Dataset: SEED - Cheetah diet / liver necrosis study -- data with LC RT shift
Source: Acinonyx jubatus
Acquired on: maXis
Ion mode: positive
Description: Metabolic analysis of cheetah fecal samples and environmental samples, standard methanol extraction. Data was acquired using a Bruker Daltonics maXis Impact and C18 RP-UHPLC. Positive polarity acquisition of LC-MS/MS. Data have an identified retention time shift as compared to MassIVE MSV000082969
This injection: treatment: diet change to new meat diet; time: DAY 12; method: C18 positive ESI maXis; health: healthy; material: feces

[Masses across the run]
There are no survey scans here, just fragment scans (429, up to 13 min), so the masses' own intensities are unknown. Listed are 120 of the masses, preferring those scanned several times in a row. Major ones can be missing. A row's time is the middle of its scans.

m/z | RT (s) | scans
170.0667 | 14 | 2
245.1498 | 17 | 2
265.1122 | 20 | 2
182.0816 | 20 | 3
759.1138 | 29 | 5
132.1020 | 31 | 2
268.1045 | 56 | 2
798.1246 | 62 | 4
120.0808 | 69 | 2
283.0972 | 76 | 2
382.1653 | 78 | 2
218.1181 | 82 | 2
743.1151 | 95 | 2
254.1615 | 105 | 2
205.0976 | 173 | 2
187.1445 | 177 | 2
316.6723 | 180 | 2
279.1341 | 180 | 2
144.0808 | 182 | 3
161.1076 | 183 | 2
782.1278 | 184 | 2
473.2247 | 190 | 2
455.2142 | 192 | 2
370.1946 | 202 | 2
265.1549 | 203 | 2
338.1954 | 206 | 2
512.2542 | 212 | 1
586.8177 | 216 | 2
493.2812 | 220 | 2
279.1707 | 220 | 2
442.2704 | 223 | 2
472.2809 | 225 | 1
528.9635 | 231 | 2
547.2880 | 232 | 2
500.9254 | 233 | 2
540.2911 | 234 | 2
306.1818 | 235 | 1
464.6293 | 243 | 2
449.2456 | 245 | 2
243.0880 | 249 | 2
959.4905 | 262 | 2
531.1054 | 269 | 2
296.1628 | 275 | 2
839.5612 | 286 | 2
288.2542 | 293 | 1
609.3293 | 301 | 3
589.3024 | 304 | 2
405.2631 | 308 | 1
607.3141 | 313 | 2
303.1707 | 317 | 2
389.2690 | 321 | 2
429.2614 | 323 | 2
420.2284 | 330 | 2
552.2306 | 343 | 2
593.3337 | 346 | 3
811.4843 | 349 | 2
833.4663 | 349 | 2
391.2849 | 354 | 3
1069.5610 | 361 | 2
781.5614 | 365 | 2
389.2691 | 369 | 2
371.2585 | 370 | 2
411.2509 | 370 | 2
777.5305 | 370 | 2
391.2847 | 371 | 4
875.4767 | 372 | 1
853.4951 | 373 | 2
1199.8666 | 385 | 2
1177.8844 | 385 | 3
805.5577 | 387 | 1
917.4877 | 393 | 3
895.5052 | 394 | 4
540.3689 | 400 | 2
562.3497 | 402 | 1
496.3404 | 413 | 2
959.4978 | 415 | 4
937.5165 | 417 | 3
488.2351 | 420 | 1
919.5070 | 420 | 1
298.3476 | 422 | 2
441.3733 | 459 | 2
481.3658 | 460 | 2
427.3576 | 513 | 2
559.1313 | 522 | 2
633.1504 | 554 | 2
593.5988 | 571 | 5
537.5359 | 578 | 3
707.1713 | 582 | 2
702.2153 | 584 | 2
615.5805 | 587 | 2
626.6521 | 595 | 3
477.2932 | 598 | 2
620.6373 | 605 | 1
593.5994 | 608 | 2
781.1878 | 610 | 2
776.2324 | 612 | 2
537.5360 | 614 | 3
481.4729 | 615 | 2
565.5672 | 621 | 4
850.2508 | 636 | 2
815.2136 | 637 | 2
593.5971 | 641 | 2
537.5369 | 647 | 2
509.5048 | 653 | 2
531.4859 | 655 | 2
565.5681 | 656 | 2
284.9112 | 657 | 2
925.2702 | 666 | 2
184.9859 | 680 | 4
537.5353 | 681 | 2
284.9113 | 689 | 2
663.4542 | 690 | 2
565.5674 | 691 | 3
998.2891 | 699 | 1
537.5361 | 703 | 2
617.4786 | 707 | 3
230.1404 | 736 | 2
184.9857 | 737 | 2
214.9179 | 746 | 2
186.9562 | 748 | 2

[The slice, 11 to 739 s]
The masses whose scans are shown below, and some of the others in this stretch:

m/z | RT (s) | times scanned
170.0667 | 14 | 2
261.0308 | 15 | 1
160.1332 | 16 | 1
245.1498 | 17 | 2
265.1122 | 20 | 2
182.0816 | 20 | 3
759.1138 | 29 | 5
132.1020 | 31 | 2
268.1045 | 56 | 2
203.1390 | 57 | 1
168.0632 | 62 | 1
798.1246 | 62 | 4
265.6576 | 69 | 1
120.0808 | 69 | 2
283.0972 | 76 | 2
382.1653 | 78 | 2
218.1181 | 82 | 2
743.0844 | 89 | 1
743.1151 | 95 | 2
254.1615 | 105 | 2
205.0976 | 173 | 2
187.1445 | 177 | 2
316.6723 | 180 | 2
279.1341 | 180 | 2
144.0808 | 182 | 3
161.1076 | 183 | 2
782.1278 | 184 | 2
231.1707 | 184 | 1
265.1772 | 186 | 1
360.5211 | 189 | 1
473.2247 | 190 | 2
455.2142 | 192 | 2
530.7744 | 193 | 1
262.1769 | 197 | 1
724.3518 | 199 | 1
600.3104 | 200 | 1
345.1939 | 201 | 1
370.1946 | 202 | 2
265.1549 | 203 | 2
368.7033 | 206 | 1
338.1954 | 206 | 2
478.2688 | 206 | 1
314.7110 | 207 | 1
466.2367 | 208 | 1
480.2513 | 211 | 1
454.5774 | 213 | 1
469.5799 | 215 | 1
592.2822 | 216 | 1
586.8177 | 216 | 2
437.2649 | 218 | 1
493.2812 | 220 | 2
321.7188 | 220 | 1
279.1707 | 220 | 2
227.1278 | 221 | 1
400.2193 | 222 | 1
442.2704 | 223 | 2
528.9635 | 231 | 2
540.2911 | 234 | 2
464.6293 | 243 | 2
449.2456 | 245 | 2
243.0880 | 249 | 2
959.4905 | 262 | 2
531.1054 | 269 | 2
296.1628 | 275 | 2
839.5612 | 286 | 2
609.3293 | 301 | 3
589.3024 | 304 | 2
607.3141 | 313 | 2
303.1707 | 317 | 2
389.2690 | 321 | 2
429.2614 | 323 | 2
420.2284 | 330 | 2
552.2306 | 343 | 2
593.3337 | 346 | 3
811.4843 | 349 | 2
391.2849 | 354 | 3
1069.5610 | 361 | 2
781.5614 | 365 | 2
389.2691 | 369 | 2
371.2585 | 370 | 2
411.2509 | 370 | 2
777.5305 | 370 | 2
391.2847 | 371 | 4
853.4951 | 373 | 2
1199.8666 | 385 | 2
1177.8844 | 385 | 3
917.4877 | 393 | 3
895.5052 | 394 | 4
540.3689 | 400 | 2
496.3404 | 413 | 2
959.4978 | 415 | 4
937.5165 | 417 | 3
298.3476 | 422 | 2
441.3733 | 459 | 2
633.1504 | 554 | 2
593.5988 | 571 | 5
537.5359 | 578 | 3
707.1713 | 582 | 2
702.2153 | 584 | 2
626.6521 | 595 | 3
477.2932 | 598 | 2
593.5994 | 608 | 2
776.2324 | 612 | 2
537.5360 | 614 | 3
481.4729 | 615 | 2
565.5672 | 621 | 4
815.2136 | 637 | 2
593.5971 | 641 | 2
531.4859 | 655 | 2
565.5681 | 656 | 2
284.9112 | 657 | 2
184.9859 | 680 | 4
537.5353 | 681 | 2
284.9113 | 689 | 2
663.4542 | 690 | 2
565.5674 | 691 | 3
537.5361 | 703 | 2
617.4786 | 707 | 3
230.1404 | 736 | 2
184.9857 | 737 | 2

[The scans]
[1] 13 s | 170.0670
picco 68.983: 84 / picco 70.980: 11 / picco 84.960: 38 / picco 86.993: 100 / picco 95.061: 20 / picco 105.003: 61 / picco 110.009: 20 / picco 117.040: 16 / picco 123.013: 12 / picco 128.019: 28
Losses from the precursor: C3H6 to 128.019. By mass alone: 95.061 C5H7N2+.

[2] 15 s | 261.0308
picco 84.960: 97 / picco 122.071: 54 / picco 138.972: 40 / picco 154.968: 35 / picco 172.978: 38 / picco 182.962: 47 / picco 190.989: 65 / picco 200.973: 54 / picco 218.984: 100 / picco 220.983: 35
Reads as inorganic or metal-containing ion. Confidence 0.80.

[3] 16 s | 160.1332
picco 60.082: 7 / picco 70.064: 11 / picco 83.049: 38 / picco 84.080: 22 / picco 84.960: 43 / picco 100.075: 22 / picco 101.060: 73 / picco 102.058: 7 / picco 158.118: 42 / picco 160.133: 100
Ion formula C8H18NO2+; adduct and structure open. A better scan would help confirm this. Confidence 0.98.
Peak formulas, by exact mass:
  160.133: C8H18NO2+ precursor
  101.060: C5H9O2+ loss of C3H9N
  100.075: C5H10NO+ loss of C3H8O
  84.080: C5H10N+ loss of C3H8O2
  83.049: C5H7O+
  70.064: C4H8N+ loss of C4H10O2

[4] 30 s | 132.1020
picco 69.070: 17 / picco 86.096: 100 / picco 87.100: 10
Likely Isoleucine, CCC(C)C(N)C(=O)O or a close isomer (C6H13NO2, [M+H]+). Confidence 0.83. Likely class: Carboxylic acids and derivatives.
Peak formulas, by exact mass:
  86.096: C5H12N+ loss of CH2O2
  69.070: C5H9+ loss of CH5NO2

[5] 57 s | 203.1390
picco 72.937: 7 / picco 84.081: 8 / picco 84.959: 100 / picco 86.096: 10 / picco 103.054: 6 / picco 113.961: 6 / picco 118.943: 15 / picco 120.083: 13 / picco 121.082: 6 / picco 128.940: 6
Ion formula probably C9H19N2O3+. Another ion of the same compound would help confirm this. Much of the strong signal is not assigned to this ion.

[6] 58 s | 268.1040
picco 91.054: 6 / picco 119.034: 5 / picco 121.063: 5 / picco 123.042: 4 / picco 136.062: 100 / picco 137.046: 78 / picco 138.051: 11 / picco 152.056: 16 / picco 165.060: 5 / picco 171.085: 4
[M+H]+ of C10H13N5O4; best candidate, uncertain: Adenosine, Nc1ncnc2c1ncn2C1OC(CO)C(O)C1O. Confidence 0.64. Likely class: Purine nucleosides.
Peak formulas, by exact mass:
  152.056: C5H6N5O+
  137.046: C5H5N4O+
  136.062: C5H6N5+
  119.034: C4H7O4+
  91.054: C7H7+
Chance of each structure for C10H13N5O4 [M+H]+:
  Adenosine, Nc1ncnc2c1ncn2C1OC(CO)C(O)C1O 0.64
  2'-Deoxyguanosine, N=c1nc(O)c2ncn(C3CC(O)C(CO)O3)c2[nH]1 0.03
  other 0.33

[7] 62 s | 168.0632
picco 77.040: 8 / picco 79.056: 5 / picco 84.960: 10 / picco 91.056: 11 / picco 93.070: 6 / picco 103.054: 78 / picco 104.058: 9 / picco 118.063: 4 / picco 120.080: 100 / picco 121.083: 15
No confident match or formula.

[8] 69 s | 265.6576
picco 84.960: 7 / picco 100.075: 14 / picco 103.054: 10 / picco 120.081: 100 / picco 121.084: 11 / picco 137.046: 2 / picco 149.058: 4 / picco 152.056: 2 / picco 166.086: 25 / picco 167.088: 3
Unknown.

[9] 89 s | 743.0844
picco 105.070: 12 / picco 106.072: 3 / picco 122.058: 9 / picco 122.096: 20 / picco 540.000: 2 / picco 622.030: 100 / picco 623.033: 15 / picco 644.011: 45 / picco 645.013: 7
By mass alone: 122.096 C8H12N+, 105.070 C8H9+.

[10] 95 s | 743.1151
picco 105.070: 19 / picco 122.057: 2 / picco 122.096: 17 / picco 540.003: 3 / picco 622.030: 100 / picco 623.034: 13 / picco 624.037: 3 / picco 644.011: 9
By mass alone: 122.096 C8H12N+, 105.070 C8H9+.

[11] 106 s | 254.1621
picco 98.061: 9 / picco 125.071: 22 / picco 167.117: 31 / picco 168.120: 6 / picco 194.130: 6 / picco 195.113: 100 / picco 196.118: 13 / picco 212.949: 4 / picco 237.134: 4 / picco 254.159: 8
[M+H]+ of C11H19N5O2; a weak lead is Verpacamide A, NC(N)=NCCCC1NC(=O)C2CCCN2C1=O or something close to it. Confidence 0.58. Likely class: Carboxylic acids and derivatives.
Peak formulas, by exact mass:
  254.159: C11H20N5O2+ precursor
  195.113: C10H15N2O2+ loss of CH5N3
  167.117: C9H15N2O+ loss of C2H5N3O
  125.071: C6H9N2O+
  98.061: C5H8NO+

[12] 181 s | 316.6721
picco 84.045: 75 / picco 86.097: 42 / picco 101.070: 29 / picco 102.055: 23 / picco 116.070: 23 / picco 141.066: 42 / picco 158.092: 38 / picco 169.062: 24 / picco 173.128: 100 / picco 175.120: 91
By mass alone: 102.055 C4H8NO2+, 86.097 C5H12N+, 84.045 C4H6NO+.

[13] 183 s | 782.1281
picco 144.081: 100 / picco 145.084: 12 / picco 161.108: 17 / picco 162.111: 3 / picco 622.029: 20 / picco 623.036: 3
By mass alone: 161.108 C10H13N2+, 144.081 C10H10N+.

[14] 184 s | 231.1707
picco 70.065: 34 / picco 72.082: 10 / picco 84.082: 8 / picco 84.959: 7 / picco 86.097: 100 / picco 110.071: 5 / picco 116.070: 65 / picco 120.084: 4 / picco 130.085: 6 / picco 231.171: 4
[M+H]+ of C11H22N2O3; a weak lead is H-Ile-Val-OH, CCC(C)C(N)C(=O)NC(C(=O)O)C(C)C or something close to it. Confidence 0.59. Likely class: Carboxylic acids and derivatives.
Peak formulas, by exact mass:
  231.171: C11H23N2O3+ precursor
  130.085: C6H12NO2+
  116.070: C5H10NO2+
  86.097: C5H12N+
  70.065: C4H8N+
Chance of each structure for C11H22N2O3 [M+H]+:
  H-Ile-Val-OH, CCC(C)C(N)C(=O)NC(C(=O)O)C(C)C 0.11
  Leucylvaline, CC(C)CC(N)C(=O)NC(C(=O)O)C(C)C 0.09
  other 0.80

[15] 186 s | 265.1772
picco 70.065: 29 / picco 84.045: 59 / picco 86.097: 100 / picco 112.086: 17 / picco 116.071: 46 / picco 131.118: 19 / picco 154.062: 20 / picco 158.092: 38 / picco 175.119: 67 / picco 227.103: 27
By mass alone: 131.118 C6H15N2O+, 116.071 C5H10NO2+, 112.086 C5H10N3+, 86.097 C5H12N+, 70.065 C4H8N+.

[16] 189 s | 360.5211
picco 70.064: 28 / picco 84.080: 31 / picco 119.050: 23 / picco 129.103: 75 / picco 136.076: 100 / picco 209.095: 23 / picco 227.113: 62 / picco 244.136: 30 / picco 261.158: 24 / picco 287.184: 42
By mass alone: 136.076 C8H10NO+, 84.080 C5H10N+.

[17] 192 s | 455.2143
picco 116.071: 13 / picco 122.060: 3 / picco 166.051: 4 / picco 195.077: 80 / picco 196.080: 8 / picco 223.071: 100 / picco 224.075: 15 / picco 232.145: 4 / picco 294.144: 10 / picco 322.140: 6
Ion formula probably C20H31N4O8+. Another ion of the same compound would help confirm this. Confidence 0.51.
Peak formulas, by exact mass:
  322.140: C15H20N3O5+
  294.144: C14H20N3O4+
  232.145: C13H18N3O+
  223.071: C10H11N2O4+
  195.077: C9H11N2O3+
  116.071: C5H10NO2+

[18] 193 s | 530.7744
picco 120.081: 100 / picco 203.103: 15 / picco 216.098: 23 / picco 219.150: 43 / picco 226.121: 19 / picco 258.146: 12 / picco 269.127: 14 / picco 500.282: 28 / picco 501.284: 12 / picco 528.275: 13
By mass alone: 120.081 C8H10N+.

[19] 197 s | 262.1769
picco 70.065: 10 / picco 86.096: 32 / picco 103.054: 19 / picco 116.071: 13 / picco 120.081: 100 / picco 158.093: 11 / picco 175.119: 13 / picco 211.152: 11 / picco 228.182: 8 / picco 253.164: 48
By mass alone: 116.071 C5H10NO2+, 86.096 C5H12N+, 70.065 C4H8N+.

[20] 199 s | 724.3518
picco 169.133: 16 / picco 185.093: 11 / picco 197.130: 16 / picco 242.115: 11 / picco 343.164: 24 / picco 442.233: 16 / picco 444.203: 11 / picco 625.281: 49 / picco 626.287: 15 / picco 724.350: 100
Likely formula C32H49N7O12 ([M+H]+, ion C32H50N7O12+). A better scan would help confirm this. Confidence 0.78.
Peak formulas, by exact mass:
  724.350: C32H50N7O12+ precursor
  442.233: C24H32N3O5+
  242.115: C11H12N7+
  185.093: C8H13N2O3+
Chance of each structure for C32H49N7O12 [M+H]+:
  CC(C)C(N)C(=O)N1CCCC1C(=O)NC(CO)C(=O)NCC(=O)NC(C(=O)NC(C(=O)NC(Cc1ccc(O)cc1)C(=O)O)C(C)O)C(C)O (in silico) 0.14
  other 0.86

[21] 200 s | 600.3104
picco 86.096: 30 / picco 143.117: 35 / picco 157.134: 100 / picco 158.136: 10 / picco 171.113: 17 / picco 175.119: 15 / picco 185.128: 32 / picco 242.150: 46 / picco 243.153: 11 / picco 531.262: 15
By mass alone: 171.113 C8H15N2O2+, 157.134 C8H17N2O+, 86.096 C5H12N+.

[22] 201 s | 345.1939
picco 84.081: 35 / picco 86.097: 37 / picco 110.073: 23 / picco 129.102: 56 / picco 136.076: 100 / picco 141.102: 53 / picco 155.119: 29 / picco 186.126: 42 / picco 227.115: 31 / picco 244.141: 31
By mass alone: 141.102 C7H13N2O+, 136.076 C8H10NO+, 129.102 C6H13N2O+, 86.097 C5H12N+, 84.081 C5H10N+.

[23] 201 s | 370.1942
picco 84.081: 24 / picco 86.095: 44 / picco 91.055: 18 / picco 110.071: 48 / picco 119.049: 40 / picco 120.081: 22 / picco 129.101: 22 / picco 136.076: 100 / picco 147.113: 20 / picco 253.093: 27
By mass alone: 147.113 C6H15N2O2+, 136.076 C8H10NO+, 120.081 C8H10N+, 110.071 C5H8N3+, 84.081 C5H10N+.

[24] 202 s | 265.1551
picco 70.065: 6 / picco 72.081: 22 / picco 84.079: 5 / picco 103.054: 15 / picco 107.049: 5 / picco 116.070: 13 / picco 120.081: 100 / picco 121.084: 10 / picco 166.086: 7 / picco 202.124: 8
[M+H]+ of C14H20N2O3, probably 2-(5-aminopentanoylamino)-3-phenylpropanoic acid, NCCCCC(=O)NC(Cc1ccccc1)C(=O)O. Confidence 0.72. Likely class: Carboxylic acids and derivatives.
Peak formulas, by exact mass:
  166.086: C9H12NO2+ (piece *NC(Cc1ccccc1)C(=O)O)
  120.081: C8H10N+ phenylalanine immonium
  116.070: C5H10NO2+
  107.049: C7H7O+
  103.054: C8H7+
  72.081: C4H10N+ (piece *CCCCN)
  70.065: C4H8N+
Chance of each structure for C14H20N2O3 [M+H]+:
  2-(5-aminopentanoylamino)-3-phenylpropanoic acid, NCCCCC(=O)NC(Cc1ccccc1)C(=O)O 0.72
  other 0.28

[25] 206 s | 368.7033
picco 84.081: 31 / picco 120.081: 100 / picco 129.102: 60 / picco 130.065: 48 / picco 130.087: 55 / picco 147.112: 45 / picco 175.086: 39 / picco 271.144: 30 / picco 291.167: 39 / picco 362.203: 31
By mass alone: 147.112 C6H15N2O2+, 130.087 C6H12NO2+, 130.065 C9H8N+, 129.102 C6H13N2O+, 120.081 C8H10N+, 84.081 C5H10N+.

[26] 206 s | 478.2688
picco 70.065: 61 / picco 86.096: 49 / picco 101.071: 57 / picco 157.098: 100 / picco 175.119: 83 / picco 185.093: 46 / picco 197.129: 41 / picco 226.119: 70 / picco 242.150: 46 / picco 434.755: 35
By mass alone: 101.071 C4H9N2O+, 86.096 C5H12N+, 70.065 C4H8N+.

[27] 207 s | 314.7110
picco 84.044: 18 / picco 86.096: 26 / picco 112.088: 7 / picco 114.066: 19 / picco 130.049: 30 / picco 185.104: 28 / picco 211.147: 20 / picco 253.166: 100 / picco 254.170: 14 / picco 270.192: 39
By mass alone: 114.066 C4H8N3O+, 86.096 C5H12N+, 84.044 C4H6NO+.

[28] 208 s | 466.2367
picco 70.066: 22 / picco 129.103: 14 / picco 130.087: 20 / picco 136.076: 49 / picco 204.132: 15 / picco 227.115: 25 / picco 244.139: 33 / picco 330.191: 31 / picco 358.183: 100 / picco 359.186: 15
By mass alone: 136.076 C8H10NO+, 130.087 C6H12NO2+, 70.066 C4H8N+.

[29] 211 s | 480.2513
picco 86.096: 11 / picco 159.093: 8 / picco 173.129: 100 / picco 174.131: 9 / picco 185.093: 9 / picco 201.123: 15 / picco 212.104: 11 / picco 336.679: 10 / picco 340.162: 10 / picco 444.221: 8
By mass alone: 173.129 C8H17N2O2+, 86.096 C5H12N+.

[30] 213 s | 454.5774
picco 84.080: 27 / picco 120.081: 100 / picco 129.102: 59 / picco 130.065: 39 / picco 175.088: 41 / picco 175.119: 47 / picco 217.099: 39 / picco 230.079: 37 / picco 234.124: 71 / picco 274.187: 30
By mass alone: 130.065 C9H8N+, 129.102 C6H13N2O+, 120.081 C8H10N+, 84.080 C5H10N+.

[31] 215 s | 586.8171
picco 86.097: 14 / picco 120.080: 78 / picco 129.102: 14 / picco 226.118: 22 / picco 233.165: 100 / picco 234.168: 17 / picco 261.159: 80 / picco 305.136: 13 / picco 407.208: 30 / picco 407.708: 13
By mass alone: 129.102 C6H13N2O+, 120.080 C8H10N+, 86.097 C5H12N+.

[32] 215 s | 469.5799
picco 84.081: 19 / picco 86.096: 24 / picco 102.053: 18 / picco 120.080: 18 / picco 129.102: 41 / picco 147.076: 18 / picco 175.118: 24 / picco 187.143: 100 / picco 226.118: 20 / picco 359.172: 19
By mass alone: 147.076 C5H11N2O3+, 120.080 C8H10N+, 86.096 C5H12N+, 84.081 C5H10N+.

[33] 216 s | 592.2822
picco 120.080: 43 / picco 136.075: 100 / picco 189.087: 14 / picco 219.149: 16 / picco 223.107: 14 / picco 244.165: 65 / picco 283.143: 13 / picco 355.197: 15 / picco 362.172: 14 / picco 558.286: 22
By mass alone: 120.080 C8H10N+.

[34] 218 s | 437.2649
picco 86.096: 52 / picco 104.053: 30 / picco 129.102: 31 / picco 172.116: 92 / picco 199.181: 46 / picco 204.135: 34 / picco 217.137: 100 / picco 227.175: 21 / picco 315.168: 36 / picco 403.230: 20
By mass alone: 129.102 C6H13N2O+, 86.096 C5H12N+.

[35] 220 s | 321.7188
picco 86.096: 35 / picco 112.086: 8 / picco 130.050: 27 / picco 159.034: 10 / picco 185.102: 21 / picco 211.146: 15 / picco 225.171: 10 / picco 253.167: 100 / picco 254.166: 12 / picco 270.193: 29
By mass alone: 86.096 C5H12N+.

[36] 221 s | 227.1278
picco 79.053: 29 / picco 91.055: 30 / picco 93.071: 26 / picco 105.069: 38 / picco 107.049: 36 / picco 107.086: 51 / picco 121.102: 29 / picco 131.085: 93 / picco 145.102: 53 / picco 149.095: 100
Ion formula C12H19O4+; adduct and structure open. Another ion of the same compound would help confirm this. Confidence 0.98.
Peak formulas, by exact mass:
  145.102: C11H13+
  131.085: C10H11+
  121.102: C9H13+
  107.086: C8H11+
  107.049: C7H7O+
  105.069: C8H9+
  93.071: C7H9+
  91.055: C7H7+
  79.053: C6H7+

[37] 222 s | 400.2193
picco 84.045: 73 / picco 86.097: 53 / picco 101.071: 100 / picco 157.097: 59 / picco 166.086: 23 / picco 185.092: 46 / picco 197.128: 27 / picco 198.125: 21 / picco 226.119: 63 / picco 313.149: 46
By mass alone: 157.097 C7H13N2O2+, 101.071 C4H9N2O+, 86.097 C5H12N+, 84.045 C4H6NO+. Tentative formulas, best first: C17H30N5O6+, score 0.12.

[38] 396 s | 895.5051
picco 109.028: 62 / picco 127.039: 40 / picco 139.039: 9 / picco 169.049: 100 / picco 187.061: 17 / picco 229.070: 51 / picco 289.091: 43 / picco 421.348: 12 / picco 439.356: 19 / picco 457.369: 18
Ion formula C47H75O16+; adduct and structure open. Confidence 0.94. Likely class: Prenol lipids.
Peak formulas, by exact mass:
  457.369: C30H49O3+
  439.356: C30H47O2+
  421.348: C30H45O+
  289.091: C12H17O8+
  229.070: C10H13O6+
  187.061: C8H11O5+
  169.049: C8H9O4+
  139.039: C7H7O3+
  127.039: C6H7O3+
  109.028: C6H5O2+

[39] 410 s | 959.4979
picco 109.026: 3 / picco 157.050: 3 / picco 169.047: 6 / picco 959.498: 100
Likely formula C49H76O17 ([M+Na]+, ion C49H76NaO17+). Another ion of the same compound would help confirm this. Confidence 0.92.
Peak formulas, by exact mass:
  959.498: C49H76NaO17+ precursor
  169.047: C6H10NaO4+
  157.050: C7H9O4+
  109.026: C4H6NaO2+

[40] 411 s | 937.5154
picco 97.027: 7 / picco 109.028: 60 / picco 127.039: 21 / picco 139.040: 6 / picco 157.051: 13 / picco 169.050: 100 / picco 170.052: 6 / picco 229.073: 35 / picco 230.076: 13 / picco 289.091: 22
Appears at about the same time as scan 39, and together they fit one molecule, C49H76O17, as [M+Na]+ there and [M+H]+ here. So this ion is probably C49H77O17+.
Peak formulas, by exact mass:
  289.091: C12H17O8+
  169.050: C8H9O4+
  157.051: C7H9O4+
  127.039: C6H7O3+
  109.028: C6H5O2+

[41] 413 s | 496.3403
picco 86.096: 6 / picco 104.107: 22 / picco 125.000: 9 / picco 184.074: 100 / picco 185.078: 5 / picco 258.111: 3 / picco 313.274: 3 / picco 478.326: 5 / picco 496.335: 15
[M+H]+ of LPC 16:0, C24H50NO7P (rule-based lipid annotation).
Peak formulas, by exact mass:
  496.335: C24H51NO7P+ precursor
  184.074: C5H15NO4P+
  125.000: C2H6O4P+
  104.107: C5H14NO+
  86.096: C5H12N+

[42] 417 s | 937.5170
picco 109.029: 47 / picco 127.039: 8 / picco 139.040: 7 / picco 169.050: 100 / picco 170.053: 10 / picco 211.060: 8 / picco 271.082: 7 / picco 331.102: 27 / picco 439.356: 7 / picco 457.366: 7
Appears at about the same time as scan 39, and together they fit one molecule, C49H76O17, as [M+Na]+ there and [M+H]+ here. That would make the ion C49H77O17+.
Peak formulas, by exact mass:
  439.356: C30H47O2+
  331.102: C14H19O9+
  271.082: C12H15O7+
  211.060: C10H11O5+
  169.050: C8H9O4+
  139.040: C7H7O3+
  127.039: C6H7O3+
  109.029: C6H5O2+

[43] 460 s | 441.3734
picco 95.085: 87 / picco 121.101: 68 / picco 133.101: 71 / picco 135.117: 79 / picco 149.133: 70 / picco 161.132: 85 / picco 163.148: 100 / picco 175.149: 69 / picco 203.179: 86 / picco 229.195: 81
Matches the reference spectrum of Soyaspongenol C. Formula C30H48O2, ion [M+H]+, structure CC1(C)C=CC2(C)CCC3(C)C(=CCC4C5(C)CCC(O)C(C)(CO)C5CCC43C)C2C1. Stereochemistry is not determined. (Lipids and lipid-like molecules > Prenol lipids).
Peak formulas, by exact mass:
  229.195: C17H25+
  203.179: C15H23+
  175.149: C13H19+
  163.148: C12H19+
  161.132: C12H17+
  149.133: C11H17+
  135.117: C10H15+
  133.101: C10H13+
  121.101: C9H13+
  95.085: C7H11+

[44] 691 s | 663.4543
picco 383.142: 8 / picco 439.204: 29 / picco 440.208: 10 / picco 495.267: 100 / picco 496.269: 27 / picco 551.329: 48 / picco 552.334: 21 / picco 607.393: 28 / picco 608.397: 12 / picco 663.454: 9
Tris(2,4-di-tert-butylphenyl)phosphate, C42H63O4P, [M+H]+, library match (level 2). SMILES CC(C)(C)c1ccc(OP(=O)(Oc2ccc(C(C)(C)C)cc2C(C)(C)C)Oc2ccc(C(C)(C)C)cc2C(C)(C)C)c(C(C)(C)C)c1. (Organic phosphoric acids and derivatives).
Peak formulas, by exact mass:
  663.454: C42H64O4P+ precursor
  607.393: C38H56O4P+ loss of C4H8
  551.329: C34H48O4P+
  495.267: C30H40O4P+
  439.204: C26H32O4P+
  383.142: C22H24O4P+

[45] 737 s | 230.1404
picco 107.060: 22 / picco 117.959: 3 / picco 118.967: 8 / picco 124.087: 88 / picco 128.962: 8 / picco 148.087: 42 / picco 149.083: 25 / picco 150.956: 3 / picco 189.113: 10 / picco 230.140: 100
Ion formula C12H16N5+; adduct and structure open. Confidence 1.00. Likely class: Diazines.
Peak formulas, by exact mass:
  230.140: C12H16N5+ precursor
  189.113: C10H13N4+ loss of C2H3N
  149.083: C7H9N4+ loss of C5H7N
  148.087: C8H10N3+ loss of C4H6N2
  124.087: C6H10N3+
  107.060: C6H7N2+

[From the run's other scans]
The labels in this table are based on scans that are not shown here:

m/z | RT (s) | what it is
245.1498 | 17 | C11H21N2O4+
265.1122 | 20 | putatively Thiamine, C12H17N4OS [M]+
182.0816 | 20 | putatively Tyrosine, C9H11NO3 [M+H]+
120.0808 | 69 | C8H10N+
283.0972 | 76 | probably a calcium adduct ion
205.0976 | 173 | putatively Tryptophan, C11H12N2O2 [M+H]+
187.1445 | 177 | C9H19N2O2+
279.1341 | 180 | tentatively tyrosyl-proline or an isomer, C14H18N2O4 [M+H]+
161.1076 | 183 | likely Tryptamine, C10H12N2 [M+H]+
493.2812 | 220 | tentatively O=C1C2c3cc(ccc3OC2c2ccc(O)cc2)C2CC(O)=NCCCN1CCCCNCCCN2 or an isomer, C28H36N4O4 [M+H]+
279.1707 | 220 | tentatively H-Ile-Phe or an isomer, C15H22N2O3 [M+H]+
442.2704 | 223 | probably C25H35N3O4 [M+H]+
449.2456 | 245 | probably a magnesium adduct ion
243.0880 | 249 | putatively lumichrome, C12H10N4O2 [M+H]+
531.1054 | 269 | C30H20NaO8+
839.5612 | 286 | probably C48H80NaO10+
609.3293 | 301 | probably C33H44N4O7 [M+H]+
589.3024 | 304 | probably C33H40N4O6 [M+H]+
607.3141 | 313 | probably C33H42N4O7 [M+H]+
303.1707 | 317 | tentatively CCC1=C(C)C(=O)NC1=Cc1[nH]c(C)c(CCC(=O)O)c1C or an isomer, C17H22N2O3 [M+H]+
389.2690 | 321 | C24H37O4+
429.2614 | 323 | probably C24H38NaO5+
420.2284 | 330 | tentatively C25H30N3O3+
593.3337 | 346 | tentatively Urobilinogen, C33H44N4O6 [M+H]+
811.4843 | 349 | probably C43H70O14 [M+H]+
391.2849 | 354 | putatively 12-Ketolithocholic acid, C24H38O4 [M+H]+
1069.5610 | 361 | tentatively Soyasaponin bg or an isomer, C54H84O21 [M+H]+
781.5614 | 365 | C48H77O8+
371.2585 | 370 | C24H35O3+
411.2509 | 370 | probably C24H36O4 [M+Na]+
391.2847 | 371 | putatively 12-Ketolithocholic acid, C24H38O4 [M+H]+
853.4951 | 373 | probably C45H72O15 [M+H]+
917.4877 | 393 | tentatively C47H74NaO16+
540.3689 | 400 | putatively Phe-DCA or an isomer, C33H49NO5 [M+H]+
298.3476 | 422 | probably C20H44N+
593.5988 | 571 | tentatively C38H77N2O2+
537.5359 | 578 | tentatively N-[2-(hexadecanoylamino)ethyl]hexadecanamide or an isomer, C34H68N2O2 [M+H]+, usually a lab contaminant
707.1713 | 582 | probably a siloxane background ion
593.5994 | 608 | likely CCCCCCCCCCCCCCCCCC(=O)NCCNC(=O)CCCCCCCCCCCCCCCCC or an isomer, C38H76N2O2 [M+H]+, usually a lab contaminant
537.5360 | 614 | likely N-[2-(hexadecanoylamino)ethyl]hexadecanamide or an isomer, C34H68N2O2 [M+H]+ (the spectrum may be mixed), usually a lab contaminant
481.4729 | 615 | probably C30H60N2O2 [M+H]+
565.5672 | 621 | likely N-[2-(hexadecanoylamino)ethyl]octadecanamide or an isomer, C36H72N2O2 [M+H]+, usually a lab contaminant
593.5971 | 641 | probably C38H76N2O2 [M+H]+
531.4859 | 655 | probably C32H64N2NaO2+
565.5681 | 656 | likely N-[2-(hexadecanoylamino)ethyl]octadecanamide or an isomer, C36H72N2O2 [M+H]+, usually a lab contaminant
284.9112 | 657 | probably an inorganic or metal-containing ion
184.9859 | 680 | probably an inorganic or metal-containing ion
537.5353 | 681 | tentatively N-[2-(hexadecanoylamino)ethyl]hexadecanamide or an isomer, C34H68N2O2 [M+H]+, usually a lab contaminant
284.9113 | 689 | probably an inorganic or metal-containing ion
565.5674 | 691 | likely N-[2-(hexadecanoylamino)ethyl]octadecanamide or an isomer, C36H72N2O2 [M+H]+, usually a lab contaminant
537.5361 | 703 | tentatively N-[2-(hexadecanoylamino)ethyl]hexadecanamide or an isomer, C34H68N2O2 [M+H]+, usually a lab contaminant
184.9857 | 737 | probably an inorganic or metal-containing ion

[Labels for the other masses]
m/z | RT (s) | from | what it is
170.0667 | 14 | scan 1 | not assigned
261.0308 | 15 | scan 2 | probably an inorganic or metal-containing ion
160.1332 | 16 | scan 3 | probably C8H18NO2+
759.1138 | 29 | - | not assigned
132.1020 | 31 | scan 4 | likely Isoleucine or an isomer, C6H13NO2 [M+H]+
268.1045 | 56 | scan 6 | tentatively Adenosine, C10H13N5O4 [M+H]+
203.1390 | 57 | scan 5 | tentatively C9H19N2O3+ (the spectrum may be mixed)
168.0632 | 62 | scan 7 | not assigned
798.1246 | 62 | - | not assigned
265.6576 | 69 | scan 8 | not assigned
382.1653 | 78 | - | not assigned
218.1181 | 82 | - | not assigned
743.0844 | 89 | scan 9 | not assigned
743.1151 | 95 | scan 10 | not assigned
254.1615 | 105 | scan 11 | tentatively Verpacamide A or an isomer, C11H19N5O2 [M+H]+
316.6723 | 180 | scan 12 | not assigned
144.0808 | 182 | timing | probably [M+H-NH3]+ of the molecule that gives 161.1076 (likely Tryptamine)
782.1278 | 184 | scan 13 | not assigned
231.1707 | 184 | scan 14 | tentatively H-Ile-Val-OH or an isomer, C11H22N2O3 [M+H]+
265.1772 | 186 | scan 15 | not assigned
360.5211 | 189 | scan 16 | not assigned
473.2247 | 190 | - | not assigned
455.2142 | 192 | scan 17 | tentatively C20H31N4O8+
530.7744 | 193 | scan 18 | not assigned
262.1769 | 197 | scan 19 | not assigned
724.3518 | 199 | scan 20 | probably C32H49N7O12 [M+H]+
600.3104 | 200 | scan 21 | not assigned
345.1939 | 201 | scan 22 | not assigned
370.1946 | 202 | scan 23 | not assigned
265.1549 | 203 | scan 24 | likely 2-(5-aminopentanoylamino)-3-phenylpropanoic acid, C14H20N2O3 [M+H]+
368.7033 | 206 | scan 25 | not assigned
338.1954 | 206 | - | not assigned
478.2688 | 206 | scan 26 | not assigned
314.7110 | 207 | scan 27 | not assigned
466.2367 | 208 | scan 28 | not assigned
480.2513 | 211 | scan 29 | not assigned
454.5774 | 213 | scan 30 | not assigned
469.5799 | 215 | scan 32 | not assigned
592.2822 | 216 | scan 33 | not assigned
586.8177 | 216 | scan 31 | not assigned
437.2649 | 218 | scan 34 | not assigned
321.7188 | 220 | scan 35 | not assigned
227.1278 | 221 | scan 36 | probably C12H19O4+
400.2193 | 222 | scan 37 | not assigned
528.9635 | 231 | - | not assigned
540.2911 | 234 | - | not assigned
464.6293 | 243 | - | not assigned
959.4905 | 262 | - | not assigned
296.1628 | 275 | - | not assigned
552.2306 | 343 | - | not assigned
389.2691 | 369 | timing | probably [M+H]+ of the molecule that gives 411.2509 (C24H36O4)
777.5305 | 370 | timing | probably [2M+H]+ of the molecule that gives 411.2509 (C24H36O4)
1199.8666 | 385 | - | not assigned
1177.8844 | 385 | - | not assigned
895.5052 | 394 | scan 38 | C47H75O16+
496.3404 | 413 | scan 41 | LPC 16:0, C24H50NO7P [M+H]+
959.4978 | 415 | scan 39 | probably C49H76O17 [M+Na]+
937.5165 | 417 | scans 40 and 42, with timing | probably [M+H]+ of the molecule that gives 959.4978 (C49H76O17)
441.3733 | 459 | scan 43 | putatively Soyaspongenol C, C30H48O2 [M+H]+
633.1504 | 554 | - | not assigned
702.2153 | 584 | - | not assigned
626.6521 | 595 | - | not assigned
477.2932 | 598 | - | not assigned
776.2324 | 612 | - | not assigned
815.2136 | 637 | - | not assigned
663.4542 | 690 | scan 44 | putatively Tris(2,4-di-tert-butylphenyl)phosphate, C42H63O4P [M+H]+, usually a lab contaminant
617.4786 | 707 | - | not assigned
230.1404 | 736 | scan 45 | C12H16N5+

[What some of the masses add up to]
- At 183 s, 2 masses probably come from one molecule, likely Tryptamine (C10H12N2): 161.1076 [M+H]+ and 144.0808 [M+H-NH3]+.
- At 370 s, 3 masses probably come from one molecule, C24H36O4: 411.2509 [M+Na]+, 389.2691 [M+H]+ and 777.5305 [2M+H]+.
- At 415 s, 2 masses probably come from one molecule, C49H76O17: 959.4978 [M+Na]+ and 937.5165 [M+H]+.